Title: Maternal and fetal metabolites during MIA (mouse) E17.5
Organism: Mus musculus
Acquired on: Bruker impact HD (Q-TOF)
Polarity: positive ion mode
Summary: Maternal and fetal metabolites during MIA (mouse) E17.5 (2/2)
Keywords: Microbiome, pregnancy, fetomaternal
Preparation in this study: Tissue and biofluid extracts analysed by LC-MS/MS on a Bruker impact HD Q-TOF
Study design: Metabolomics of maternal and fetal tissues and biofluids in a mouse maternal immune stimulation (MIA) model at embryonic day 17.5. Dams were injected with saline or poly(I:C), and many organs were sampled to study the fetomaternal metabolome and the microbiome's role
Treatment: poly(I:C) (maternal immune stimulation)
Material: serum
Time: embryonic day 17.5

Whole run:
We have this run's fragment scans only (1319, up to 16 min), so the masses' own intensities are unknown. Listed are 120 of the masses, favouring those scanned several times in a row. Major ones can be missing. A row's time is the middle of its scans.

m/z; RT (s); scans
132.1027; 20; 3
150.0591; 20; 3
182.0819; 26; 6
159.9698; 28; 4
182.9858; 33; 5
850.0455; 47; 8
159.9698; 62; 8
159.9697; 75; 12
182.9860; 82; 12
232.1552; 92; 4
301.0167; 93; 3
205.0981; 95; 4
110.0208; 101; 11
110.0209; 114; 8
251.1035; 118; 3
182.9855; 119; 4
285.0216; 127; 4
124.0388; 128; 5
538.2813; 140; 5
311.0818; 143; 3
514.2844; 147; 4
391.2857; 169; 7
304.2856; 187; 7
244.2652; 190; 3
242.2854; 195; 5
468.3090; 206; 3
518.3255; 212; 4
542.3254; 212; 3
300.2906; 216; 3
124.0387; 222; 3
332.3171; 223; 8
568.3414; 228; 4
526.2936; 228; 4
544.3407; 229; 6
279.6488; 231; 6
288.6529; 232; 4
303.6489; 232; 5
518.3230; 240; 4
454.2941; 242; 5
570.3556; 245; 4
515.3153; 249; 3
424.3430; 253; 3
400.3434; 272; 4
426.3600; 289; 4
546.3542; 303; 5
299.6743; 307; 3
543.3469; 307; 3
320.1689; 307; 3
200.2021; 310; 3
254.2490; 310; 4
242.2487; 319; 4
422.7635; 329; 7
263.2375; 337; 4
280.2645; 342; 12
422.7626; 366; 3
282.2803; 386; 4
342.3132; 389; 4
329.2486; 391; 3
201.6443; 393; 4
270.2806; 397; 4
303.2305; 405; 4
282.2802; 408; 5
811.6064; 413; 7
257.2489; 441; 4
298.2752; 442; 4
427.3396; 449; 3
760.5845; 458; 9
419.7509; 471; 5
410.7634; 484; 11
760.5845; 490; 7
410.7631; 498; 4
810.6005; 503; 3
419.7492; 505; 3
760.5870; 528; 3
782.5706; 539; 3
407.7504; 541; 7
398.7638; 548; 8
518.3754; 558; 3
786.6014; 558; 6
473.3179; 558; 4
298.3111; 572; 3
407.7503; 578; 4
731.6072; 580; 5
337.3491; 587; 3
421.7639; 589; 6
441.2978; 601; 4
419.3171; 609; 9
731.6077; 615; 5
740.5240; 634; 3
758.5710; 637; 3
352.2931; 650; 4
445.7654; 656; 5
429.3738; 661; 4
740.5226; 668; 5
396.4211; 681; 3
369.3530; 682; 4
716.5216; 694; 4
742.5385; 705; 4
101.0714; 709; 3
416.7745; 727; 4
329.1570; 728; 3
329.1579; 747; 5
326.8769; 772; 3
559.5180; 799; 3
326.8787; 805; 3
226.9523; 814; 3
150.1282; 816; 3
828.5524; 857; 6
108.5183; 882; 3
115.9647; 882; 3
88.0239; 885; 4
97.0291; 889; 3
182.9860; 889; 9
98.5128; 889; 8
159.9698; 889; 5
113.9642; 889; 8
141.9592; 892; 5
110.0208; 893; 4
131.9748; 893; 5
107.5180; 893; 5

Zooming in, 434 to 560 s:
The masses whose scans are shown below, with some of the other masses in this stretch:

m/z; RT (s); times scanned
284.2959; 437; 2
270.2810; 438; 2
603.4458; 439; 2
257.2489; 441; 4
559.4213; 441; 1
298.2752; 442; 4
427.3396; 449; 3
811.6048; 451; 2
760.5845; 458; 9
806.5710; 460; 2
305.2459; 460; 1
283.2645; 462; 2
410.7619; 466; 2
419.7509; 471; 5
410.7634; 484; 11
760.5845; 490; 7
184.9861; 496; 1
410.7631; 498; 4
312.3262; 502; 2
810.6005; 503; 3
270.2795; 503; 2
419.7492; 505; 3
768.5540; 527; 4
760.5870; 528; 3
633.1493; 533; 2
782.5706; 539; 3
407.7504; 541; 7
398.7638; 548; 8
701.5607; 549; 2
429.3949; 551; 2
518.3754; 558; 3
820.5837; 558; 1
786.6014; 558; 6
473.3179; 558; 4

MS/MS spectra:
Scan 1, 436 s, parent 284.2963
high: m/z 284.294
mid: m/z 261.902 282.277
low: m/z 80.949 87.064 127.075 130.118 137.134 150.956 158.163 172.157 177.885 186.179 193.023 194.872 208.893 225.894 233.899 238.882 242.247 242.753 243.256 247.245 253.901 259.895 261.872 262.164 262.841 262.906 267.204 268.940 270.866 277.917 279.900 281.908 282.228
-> Best ion formula, uncertain: C18H38NO+. A better scan would help confirm this.

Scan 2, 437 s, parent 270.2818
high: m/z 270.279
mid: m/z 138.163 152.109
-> Best ion formula, uncertain: C17H36NO+. A better scan would help confirm this.

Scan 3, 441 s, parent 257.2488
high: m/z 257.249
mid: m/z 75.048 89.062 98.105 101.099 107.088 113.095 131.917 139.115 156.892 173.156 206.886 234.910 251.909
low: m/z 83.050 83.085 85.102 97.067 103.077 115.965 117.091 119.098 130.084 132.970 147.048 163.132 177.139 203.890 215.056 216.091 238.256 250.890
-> Best ion formula, uncertain: C16H33O2+. A better scan would help confirm this.

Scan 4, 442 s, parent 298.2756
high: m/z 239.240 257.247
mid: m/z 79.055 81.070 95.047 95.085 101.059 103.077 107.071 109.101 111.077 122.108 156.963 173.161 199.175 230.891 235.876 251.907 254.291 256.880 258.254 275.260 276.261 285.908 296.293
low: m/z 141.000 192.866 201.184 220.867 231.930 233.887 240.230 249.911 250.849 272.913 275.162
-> Best ion formula, uncertain: C18H36NO2+.
Annotated peaks: 257.247 = C16H33O2+; 201.184 = C12H25O2+; 109.101 = C8H13+; 101.059 = C5H9O2+; 95.085 = C7H11+; 81.070 = C6H9+; 79.055 = C6H7+

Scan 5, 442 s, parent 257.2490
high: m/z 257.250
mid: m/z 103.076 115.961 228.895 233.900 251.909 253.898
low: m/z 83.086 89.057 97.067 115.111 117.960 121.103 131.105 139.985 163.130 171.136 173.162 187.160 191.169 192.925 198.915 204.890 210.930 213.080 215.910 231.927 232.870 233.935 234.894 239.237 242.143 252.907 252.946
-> Best ion formula, uncertain: C16H33O2+.

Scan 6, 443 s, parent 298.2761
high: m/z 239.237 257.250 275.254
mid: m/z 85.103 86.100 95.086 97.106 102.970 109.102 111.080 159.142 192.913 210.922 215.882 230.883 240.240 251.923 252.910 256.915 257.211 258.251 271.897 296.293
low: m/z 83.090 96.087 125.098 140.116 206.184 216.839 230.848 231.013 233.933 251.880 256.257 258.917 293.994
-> Best ion formula, uncertain: C18H36NO2+.
Annotated peaks: 257.250 = C16H33O2+; 239.237 = C16H31O+; 111.080 = C7H11O+; 109.102 = C8H13+; 95.086 = C7H11+

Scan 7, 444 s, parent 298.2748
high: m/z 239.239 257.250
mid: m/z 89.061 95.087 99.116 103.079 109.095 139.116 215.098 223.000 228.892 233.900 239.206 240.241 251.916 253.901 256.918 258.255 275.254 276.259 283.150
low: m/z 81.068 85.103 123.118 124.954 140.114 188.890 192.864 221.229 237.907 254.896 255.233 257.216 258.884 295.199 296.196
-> Ion formula C18H36NO2+; adduct and structure open.

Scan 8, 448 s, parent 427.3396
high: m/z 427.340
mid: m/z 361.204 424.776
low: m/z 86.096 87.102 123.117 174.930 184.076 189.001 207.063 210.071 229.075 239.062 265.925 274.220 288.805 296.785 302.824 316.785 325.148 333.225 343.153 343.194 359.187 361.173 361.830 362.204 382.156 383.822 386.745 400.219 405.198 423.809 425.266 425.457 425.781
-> Small ions: 123.117 C9H15+, 86.096 C5H12N+.

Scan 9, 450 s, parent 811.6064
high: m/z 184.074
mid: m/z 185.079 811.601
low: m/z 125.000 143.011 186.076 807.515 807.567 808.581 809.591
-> Likely the lipid PC 38:4 (C46H84NO8P, [M+H]+). What was isolated is the M+1 isotope of that ion.

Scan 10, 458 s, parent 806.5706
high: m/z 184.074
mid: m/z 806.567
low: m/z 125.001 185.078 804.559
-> Likely the lipid PC 38:6 (C46H80NO8P, [M+H]+).

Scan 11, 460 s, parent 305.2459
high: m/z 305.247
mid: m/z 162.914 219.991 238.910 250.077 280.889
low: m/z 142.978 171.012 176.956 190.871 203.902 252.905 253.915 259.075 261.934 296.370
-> Ion formula C18H34NaO2+; adduct and structure open. This ion alone may not settle the call.

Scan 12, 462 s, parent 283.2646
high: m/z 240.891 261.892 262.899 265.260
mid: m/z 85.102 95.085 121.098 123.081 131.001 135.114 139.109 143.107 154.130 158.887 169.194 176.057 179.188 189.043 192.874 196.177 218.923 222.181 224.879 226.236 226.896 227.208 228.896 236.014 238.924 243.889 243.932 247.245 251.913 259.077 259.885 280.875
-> Ion formula C18H35O2+; adduct and structure open. A better scan would help confirm this. Much of the strong signal is not assigned to this ion.

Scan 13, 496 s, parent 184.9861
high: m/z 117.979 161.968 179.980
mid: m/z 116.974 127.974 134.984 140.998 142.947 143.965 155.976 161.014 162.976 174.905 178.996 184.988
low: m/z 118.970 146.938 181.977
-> Reads as inorganic or metal-containing ion.

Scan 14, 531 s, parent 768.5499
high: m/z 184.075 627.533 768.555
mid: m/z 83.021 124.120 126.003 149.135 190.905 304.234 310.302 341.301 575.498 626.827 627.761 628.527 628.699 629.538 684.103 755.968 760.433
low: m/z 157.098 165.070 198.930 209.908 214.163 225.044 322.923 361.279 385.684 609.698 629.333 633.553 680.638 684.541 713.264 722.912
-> Best ion formula, uncertain: C43H79NO8P+. Likely class: Glycerophospholipids.
Annotated peaks: 627.533 = C41H71O4+; 184.075 = C12H10NO+; 165.070 = C13H9+

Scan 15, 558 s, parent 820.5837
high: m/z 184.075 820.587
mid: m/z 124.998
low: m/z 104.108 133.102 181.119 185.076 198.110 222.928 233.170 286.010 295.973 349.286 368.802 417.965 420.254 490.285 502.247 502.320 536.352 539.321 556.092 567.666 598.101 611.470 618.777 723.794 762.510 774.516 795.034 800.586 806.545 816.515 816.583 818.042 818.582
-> Ion formula C47H83NO8P+; adduct and structure open. Likely class: Glycerophospholipids.
Annotated peaks: 820.587 = precursor; 184.075 = C12H10NO+

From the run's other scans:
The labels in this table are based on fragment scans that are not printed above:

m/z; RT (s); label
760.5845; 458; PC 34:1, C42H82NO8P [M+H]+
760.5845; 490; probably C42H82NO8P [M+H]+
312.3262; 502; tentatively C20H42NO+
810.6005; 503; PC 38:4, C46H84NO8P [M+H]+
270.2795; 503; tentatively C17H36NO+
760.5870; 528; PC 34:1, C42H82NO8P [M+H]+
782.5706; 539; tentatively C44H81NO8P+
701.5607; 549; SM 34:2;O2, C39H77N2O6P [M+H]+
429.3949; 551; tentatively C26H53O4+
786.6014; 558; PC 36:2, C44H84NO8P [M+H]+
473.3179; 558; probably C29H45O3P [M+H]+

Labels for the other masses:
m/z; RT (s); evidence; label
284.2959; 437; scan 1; tentatively C18H38NO+
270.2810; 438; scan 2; tentatively C17H36NO+
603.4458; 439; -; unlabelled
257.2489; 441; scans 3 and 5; tentatively C16H33O2+
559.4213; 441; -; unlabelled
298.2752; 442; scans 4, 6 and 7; tentatively C18H36NO2+
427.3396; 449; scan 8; unlabelled
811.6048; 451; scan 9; perhaps an isotope peak of C46H85NO8P+
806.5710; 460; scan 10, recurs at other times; likely PC 38:6, C46H80NO8P [M+H]+ (perhaps background, or a peak's tail)
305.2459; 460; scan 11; probably C18H34NaO2+
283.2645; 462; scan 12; probably C18H35O2+ (the spectrum may be mixed)
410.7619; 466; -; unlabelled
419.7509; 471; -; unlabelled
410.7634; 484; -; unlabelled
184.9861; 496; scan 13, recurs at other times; probably an inorganic or metal-containing ion (perhaps background, or a peak's tail)
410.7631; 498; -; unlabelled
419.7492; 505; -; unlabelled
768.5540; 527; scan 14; tentatively C43H79NO8P+
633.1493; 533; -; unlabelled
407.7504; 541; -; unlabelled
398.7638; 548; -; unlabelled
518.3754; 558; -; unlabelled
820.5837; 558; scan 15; C47H83NO8P+